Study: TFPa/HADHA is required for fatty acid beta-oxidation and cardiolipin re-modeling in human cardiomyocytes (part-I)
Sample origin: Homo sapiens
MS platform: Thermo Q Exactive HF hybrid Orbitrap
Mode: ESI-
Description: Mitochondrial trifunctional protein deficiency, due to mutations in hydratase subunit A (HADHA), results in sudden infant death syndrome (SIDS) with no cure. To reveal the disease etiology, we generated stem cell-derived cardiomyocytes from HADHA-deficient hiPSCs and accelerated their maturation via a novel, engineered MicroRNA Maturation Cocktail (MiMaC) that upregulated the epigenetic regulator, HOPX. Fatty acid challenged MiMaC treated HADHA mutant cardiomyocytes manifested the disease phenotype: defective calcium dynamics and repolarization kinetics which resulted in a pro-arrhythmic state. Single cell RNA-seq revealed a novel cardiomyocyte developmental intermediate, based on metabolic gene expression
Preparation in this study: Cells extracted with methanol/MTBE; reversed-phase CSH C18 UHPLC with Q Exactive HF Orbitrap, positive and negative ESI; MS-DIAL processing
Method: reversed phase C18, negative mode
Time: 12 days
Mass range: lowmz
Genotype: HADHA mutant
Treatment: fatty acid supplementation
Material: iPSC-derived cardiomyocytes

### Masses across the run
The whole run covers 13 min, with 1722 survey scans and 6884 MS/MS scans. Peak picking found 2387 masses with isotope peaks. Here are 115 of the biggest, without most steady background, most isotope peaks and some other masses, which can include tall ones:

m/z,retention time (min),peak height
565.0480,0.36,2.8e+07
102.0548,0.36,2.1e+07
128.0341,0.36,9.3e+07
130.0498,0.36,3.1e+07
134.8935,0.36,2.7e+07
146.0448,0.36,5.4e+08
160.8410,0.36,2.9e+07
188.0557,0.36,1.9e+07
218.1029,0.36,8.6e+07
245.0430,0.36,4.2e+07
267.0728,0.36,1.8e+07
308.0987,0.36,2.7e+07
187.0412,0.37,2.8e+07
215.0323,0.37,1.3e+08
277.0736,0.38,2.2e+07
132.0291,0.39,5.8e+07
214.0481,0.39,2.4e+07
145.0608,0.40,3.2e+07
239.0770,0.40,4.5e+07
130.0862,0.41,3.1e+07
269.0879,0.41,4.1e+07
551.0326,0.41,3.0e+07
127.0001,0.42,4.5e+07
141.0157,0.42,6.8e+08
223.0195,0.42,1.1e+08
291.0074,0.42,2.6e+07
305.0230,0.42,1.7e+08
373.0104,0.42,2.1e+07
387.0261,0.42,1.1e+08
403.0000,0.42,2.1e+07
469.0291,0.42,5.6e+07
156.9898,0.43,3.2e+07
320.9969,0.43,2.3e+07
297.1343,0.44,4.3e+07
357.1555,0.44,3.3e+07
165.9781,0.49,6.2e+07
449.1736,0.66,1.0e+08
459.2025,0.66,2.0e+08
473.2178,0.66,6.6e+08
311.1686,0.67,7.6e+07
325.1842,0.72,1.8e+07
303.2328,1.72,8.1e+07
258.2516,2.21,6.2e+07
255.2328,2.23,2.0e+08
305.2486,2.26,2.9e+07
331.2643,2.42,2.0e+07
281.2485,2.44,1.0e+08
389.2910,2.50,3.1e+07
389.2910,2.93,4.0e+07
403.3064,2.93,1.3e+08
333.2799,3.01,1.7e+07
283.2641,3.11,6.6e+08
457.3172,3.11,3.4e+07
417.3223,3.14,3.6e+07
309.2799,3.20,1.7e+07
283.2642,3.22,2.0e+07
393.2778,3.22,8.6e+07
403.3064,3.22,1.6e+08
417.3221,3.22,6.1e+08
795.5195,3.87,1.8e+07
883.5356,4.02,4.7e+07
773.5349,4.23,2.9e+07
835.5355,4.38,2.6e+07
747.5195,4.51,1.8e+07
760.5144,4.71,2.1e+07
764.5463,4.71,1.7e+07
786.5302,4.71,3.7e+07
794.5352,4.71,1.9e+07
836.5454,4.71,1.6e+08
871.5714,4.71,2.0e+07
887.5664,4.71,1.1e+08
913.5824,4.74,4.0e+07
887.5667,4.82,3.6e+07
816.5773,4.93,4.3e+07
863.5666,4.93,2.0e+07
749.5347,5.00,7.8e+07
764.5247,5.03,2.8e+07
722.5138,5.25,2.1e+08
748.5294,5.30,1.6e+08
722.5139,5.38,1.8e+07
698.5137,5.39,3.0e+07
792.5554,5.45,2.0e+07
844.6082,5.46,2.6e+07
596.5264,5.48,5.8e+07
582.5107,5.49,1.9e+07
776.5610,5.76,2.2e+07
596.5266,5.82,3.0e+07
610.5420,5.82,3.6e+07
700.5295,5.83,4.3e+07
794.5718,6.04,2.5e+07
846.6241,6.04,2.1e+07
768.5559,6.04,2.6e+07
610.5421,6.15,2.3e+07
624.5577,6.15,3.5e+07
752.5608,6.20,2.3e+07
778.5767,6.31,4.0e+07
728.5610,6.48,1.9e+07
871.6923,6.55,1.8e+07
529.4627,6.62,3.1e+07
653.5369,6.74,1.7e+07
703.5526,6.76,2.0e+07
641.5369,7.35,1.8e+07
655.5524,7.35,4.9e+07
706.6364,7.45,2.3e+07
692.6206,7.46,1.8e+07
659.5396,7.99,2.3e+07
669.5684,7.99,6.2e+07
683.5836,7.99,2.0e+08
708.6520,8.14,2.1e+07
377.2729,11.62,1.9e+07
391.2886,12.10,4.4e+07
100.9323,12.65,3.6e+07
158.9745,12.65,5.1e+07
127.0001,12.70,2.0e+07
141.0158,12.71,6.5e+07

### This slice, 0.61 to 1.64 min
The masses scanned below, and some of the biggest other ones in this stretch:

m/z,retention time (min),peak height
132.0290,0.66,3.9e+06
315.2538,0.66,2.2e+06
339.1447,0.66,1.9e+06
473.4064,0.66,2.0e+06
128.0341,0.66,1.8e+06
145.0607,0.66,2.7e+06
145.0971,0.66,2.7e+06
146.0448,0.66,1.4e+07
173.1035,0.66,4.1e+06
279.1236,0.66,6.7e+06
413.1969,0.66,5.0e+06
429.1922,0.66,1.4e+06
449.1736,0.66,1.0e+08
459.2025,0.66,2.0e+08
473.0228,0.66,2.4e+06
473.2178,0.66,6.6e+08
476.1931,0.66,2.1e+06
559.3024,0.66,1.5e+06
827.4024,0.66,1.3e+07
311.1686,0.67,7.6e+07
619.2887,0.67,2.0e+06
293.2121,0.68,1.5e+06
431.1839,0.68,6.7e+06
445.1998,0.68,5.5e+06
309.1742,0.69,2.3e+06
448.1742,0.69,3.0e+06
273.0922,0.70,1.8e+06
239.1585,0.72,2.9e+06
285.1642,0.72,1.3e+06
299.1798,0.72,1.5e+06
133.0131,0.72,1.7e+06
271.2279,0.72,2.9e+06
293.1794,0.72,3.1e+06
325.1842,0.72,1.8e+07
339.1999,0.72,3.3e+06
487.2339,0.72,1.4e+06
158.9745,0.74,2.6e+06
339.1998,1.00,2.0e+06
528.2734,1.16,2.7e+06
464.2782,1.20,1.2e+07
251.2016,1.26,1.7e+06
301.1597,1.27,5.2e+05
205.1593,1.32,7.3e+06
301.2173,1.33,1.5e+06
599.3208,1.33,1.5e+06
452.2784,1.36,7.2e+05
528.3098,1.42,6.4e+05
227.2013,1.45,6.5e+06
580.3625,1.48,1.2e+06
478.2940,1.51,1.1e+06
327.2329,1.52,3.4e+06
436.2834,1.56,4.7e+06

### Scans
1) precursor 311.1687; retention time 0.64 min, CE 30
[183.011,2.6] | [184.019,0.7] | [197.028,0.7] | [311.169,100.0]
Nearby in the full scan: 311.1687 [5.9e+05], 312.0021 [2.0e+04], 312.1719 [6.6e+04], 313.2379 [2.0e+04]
Ion C17H27O3S-, likely [M-H]- of C17H28O3S; structure open. Estimated probability 0.99.
Fragment ions:
311.169 = C17H27O3S- precursor
197.028 = C9H9O3S- (C8H18 lost)
184.019 = C8H8O3S-•
183.011 = C8H7O3S- (C9H20 lost)
Possible structures for C17H28O3S [M-H]- (probability):
0.13 4-undecan-3-ylbenzenesulfonic acid, CCCCCCCCC(CC)c1ccc(S(=O)(=O)O)cc1
0.11 4-undecan-6-ylbenzenesulfonic acid, CCCCCC(CCCCC)c1ccc(S(=O)(=O)O)cc1
0.07 C11-LAS, CCCCCCC(CCCC)c1ccc(S(=O)(=O)O)cc1
0.07 4-undecan-2-ylbenzenesulfonic acid, CCCCCCCCCC(C)c1ccc(S(=O)(=O)O)cc1
0.62 something else

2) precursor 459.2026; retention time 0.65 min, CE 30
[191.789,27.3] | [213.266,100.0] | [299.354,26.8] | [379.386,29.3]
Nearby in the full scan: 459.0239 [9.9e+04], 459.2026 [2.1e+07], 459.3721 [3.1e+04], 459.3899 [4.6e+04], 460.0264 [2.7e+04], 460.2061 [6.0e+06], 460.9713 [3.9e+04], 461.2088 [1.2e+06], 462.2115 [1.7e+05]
Tentative composition C25H31O8-. A better scan would help confirm this. Some main peaks are unassigned, so the spectrum may be mixed.

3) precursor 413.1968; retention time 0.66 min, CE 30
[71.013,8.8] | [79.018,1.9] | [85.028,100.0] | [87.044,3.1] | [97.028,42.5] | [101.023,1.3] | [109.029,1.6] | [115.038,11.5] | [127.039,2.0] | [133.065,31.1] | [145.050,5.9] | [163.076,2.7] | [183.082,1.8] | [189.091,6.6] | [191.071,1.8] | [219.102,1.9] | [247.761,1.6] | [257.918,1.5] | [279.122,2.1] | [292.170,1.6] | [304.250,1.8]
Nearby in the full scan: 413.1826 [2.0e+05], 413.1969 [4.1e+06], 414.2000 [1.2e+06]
Elutes with scan 2, and the two masses fit one molecule, C24H30O6, as [M+HCOO]- there and [M-H]- here. That would make the ion C24H29O6-.

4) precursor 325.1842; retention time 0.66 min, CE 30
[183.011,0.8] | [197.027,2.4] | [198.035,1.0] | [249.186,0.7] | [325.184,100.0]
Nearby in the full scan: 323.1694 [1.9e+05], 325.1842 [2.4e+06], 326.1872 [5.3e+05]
Ion C18H29O3S-, likely [M-H]- of C18H30O3S; structure open. Estimated probability 0.97.
Fragment ions:
325.184 = C18H29O3S- precursor
249.186 = C16H25O2- (C2H4OS lost)
198.035 = C9H10O3S-•
197.027 = C9H9O3S- (C9H20 lost)
183.011 = C8H7O3S- (C10H22 lost)
Possible structures for C18H30O3S [M-H]- (probability):
0.11 4-dodecan-3-ylbenzenesulfonic acid, CCCCCCCCCC(CC)c1ccc(S(=O)(=O)O)cc1
0.89 something else

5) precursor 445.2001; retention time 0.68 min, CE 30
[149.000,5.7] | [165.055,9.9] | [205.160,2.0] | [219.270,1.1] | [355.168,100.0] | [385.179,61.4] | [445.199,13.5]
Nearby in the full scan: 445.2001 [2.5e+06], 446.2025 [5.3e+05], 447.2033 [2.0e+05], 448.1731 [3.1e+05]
Precursor loses C2H4O2 to 385.179.

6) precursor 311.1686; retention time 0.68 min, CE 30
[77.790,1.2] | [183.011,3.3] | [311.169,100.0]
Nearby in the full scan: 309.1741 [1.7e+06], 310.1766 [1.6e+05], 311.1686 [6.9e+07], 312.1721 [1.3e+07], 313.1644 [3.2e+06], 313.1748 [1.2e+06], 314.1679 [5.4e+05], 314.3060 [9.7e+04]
Ion C17H27O3S-, likely [M-H]- of C17H28O3S; structure open. A better scan would help confirm this. Estimated probability 0.93.
Fragment ions:
311.169 = C17H27O3S- precursor
183.011 = C8H7O3S- (C9H20 lost)
Possible structures for C17H28O3S [M-H]- (probability):
0.12 4-undecan-3-ylbenzenesulfonic acid, CCCCCCCCC(CC)c1ccc(S(=O)(=O)O)cc1
0.10 4-undecan-6-ylbenzenesulfonic acid, CCCCCC(CCCCC)c1ccc(S(=O)(=O)O)cc1
0.06 C11-LAS, CCCCCCC(CCCC)c1ccc(S(=O)(=O)O)cc1
0.06 4-undecan-2-ylbenzenesulfonic acid, CCCCCCCCCC(C)c1ccc(S(=O)(=O)O)cc1
0.66 something else

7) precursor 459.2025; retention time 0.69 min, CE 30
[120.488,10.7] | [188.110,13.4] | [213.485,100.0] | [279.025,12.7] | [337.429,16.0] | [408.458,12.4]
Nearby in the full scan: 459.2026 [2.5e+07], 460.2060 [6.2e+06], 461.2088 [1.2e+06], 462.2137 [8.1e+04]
Tentative composition C25H31O8-. A better scan would help confirm this. Some main peaks are unassigned, so the spectrum may be mixed.

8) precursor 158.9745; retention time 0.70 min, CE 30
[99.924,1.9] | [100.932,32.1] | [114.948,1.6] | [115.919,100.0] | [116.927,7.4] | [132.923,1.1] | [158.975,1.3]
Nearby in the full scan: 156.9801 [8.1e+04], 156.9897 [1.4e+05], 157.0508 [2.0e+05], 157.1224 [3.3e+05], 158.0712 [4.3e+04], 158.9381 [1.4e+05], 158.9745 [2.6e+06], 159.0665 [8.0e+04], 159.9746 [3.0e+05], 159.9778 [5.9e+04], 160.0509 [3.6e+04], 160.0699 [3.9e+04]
Reads as inorganic or metal-containing ion. Estimated probability 0.80.

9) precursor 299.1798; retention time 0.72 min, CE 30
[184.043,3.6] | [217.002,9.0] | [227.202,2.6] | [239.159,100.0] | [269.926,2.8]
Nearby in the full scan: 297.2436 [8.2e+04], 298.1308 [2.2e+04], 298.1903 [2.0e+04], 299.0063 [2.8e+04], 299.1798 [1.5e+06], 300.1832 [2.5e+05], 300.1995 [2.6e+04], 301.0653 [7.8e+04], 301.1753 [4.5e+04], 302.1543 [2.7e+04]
Precursor loses C2H4O2 to 239.159. Tentative formulas, best first: C15H27N2O2S- 0.41.

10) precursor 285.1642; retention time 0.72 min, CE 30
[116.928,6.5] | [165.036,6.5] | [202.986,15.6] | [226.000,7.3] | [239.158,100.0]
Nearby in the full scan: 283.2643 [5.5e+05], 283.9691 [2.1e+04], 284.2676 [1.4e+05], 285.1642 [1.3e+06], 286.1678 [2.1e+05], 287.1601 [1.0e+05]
Precursor loses CH2O2 to 239.158. Tentative formulas, best first: C14H25N2O2S- 0.49.

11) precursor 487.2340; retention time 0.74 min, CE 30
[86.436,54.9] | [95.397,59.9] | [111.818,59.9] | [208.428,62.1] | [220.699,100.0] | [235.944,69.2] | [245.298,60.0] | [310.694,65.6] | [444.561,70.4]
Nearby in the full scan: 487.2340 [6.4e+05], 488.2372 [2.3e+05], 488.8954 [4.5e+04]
Tentative composition C27H35O8-. A better scan would help confirm this. Some main peaks are unassigned, so the spectrum may be mixed.

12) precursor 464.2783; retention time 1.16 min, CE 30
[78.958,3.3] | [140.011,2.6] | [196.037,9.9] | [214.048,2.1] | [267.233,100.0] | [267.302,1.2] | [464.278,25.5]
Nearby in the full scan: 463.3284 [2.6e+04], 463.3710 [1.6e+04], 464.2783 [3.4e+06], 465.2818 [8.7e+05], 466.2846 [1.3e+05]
[M-H]- of LPE 17:1, C22H44NO7P (rule-based lipid annotation). The chain is known only by its carbons and double bonds.
Fragment ions:
464.278 = C22H43NO7P- precursor
267.233 = C17H31O2- (C5H12NO5P lost)
196.037 = C5H11NO5P-

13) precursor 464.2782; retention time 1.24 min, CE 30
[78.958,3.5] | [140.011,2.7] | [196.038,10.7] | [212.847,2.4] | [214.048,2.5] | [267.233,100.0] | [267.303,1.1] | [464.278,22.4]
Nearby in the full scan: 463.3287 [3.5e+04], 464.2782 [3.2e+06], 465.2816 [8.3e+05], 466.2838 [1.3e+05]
Level 3: LPE 17:1 | C22H44NO7P | [M-H]-.
Fragment ions:
464.278 = C22H43NO7P- precursor
267.233 = C17H31O2- (C5H12NO5P lost)
196.038 = C5H11NO5P-

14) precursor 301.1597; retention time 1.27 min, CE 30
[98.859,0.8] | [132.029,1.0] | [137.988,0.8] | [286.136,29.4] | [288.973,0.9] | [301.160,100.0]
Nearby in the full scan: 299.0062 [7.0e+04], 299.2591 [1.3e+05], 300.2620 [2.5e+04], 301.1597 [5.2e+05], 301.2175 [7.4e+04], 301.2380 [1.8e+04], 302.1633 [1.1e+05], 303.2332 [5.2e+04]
Tentative formulas, best first: C22H21O- 0.42; C14H25N2O3S- 0.23.

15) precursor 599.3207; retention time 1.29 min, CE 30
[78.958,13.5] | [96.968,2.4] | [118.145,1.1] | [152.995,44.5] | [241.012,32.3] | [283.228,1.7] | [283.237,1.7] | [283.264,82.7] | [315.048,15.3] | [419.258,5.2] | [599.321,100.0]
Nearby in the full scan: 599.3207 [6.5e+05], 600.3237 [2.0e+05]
Fragments are those of a lysophosphatidylinositol. Mass fits LPI 18:0, C27H53O12P, as [M-H]-.
Fragment ions:
599.321 = C27H52O12P- precursor
419.258 = C21H40O6P- (C6H12O6 lost)
315.048 = C9H16O10P-
283.264 = C18H35O2-
241.012 = C6H10O8P-
152.995 = C3H6O5P-

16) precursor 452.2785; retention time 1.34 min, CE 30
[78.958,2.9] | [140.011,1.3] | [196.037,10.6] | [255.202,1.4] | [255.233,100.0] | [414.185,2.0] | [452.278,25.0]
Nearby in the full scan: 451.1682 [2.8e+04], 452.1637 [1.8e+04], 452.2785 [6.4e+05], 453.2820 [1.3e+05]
lysophosphatidylethanolamine; LPE 16:0; C21H44NO7P; [M-H]-.
Fragment ions:
452.278 = C21H43NO7P- precursor
255.233 = C16H31O2- (C5H12NO5P lost)
196.037 = C5H11NO5P-

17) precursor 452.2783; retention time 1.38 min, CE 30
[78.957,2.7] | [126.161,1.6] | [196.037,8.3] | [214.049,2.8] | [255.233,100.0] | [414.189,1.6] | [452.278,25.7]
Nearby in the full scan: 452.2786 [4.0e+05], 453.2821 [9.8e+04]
LPE 16:0, C21H44NO7P, [M-H]-; lysophosphatidylethanolamine by its class-specific fragments.
Fragment ions:
452.278 = C21H43NO7P- precursor
255.233 = C16H31O2- (C5H12NO5P lost)

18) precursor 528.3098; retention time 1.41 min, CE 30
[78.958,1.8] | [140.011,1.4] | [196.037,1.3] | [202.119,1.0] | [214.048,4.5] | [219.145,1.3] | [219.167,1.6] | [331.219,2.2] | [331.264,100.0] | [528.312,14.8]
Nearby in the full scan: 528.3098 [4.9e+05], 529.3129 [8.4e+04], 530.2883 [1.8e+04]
lysophosphatidylethanolamine; LPE 22:4; C27H48NO7P; [M-H]-.
Fragment ions:
528.312 = C27H47NO7P- precursor
331.264 = C22H35O2- (C5H12NO5P lost)
214.048 = C5H13NO6P-

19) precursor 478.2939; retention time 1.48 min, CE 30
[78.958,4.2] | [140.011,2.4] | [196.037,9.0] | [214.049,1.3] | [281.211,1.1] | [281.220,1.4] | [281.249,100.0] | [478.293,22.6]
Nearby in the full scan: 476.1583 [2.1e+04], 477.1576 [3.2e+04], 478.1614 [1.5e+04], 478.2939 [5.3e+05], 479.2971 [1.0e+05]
lysophosphatidylethanolamine; LPE 18:1; C23H46NO7P; [M-H]-. The chain is known only by its carbons and double bonds.
Fragment ions:
478.293 = C23H45NO7P- precursor
281.249 = C18H33O2- (C5H12NO5P lost)
196.037 = C5H11NO5P-
78.958 = O3P-

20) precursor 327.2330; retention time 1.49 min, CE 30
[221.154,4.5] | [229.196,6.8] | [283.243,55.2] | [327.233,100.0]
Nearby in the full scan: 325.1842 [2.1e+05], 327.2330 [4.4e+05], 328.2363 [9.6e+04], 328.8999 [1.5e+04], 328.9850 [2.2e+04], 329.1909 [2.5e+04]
Ion C22H31O2-, likely [M-H]- of C22H32O2; structure open. Estimated probability 0.98.
Fragment ions:
327.233 = C22H31O2- precursor
283.243 = C21H31- (CO2 lost)
229.196 = C17H25- (C5H6O2 lost)
221.154 = C14H21O2- (C8H10 lost)

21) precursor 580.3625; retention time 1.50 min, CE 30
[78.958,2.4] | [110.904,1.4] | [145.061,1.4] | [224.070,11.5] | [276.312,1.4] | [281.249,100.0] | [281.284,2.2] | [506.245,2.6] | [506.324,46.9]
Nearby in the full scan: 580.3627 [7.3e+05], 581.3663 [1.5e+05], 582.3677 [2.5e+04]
The ion is C28H55NO9P-. Estimated probability 0.97. Likely class: Glycerophospholipids.
Fragment ions:
506.324 = C25H49NO7P- (C3H6O2 lost)
281.249 = C18H33O2-
224.070 = C7H15NO5P-

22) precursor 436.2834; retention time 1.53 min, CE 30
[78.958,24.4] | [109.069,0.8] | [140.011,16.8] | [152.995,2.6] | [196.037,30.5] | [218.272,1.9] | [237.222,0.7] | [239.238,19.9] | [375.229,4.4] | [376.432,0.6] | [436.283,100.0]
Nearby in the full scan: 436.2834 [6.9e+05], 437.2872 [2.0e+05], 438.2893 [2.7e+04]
The ion is C21H43NO6P-. Estimated probability 1.00. Likely class: Glycerophospholipids.
Fragment ions:
436.283 = C21H43NO6P- precursor
239.238 = C16H31O- (C5H12NO5P lost)
196.037 = C5H11NO5P-
152.995 = C3H6O5P-

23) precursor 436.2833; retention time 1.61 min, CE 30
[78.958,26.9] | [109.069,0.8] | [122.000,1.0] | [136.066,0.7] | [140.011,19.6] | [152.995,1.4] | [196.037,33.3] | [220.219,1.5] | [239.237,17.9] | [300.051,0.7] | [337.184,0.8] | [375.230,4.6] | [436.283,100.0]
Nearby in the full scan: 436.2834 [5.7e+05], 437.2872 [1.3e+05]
The ion is C21H43NO6P-. Estimated probability 1.00. Likely class: Glycerophospholipids.
Fragment ions:
436.283 = C21H43NO6P- precursor
375.230 = C19H36O5P- (C2H7NO lost)
239.237 = C16H31O- (C5H12NO5P lost)
196.037 = C5H11NO5P-
152.995 = C3H6O5P-

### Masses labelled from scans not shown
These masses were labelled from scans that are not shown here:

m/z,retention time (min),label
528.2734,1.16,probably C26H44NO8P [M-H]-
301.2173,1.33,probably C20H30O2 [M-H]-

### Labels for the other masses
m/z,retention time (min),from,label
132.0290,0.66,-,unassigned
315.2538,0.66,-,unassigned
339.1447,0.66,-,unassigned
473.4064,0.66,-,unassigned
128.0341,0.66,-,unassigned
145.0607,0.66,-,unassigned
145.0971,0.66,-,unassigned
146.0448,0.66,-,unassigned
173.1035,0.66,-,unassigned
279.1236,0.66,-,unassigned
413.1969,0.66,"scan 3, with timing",probably [M-H]- of the molecule that gives 459.2025 (tentatively C24H30O6)
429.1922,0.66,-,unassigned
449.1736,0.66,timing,probably [M+Cl]- of the molecule that gives 459.2025 (tentatively C24H30O6)
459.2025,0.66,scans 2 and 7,"tentatively C25H31O8- (the spectrum may be mixed), which with 413.1969, 473.2178, 449.1736, 476.1931 and 827.4024 fits [M+HCOO]- of C24H30O6"
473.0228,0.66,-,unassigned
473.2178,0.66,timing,probably [M+CH3COO]- of the molecule that gives 459.2025 (tentatively C24H30O6)
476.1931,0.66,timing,probably [M+NO3]- of the molecule that gives 459.2025 (tentatively C24H30O6)
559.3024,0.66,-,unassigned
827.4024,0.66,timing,probably [2M-H]- of the molecule that gives 459.2025 (tentatively C24H30O6)
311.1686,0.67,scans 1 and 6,probably C17H28O3S [M-H]-
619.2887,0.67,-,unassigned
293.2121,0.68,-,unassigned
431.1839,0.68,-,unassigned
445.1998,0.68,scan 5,unassigned
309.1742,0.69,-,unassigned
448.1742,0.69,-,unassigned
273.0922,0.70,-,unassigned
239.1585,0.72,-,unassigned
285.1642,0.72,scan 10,unassigned
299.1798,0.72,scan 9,unassigned
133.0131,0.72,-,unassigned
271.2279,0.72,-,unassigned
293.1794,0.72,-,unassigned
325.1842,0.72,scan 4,probably C18H30O3S [M-H]-
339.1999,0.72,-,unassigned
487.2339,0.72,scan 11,tentatively C27H35O8- (the spectrum may be mixed)
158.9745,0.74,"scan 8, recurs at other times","probably an inorganic or metal-containing ion (perhaps background, or a peak's tail)"
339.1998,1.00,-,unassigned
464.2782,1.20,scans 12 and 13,"LPE 17:1, C22H44NO7P [M-H]-"
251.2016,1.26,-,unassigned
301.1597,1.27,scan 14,unassigned
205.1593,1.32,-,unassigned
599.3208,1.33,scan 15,"LPI 18:0, C27H53O12P [M-H]-"
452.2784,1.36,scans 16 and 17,"LPE 16:0, C21H44NO7P [M-H]-"
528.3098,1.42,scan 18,"LPE 22:4, C27H48NO7P [M-H]-"
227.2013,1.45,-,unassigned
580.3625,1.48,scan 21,C28H55NO9P-
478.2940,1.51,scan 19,"LPE 18:1, C23H46NO7P [M-H]-"
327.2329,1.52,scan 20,probably C22H32O2 [M-H]-
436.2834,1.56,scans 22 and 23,C21H43NO6P-

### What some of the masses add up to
- At 0.66 min, 6 masses probably come from one molecule, C24H30O6: 459.2025 [M+HCOO]-, 413.1969 [M-H]-, 473.2178 [M+CH3COO]-, 449.1736 [M+Cl]-, 476.1931 [M+NO3]- and 827.4024 [2M-H]-.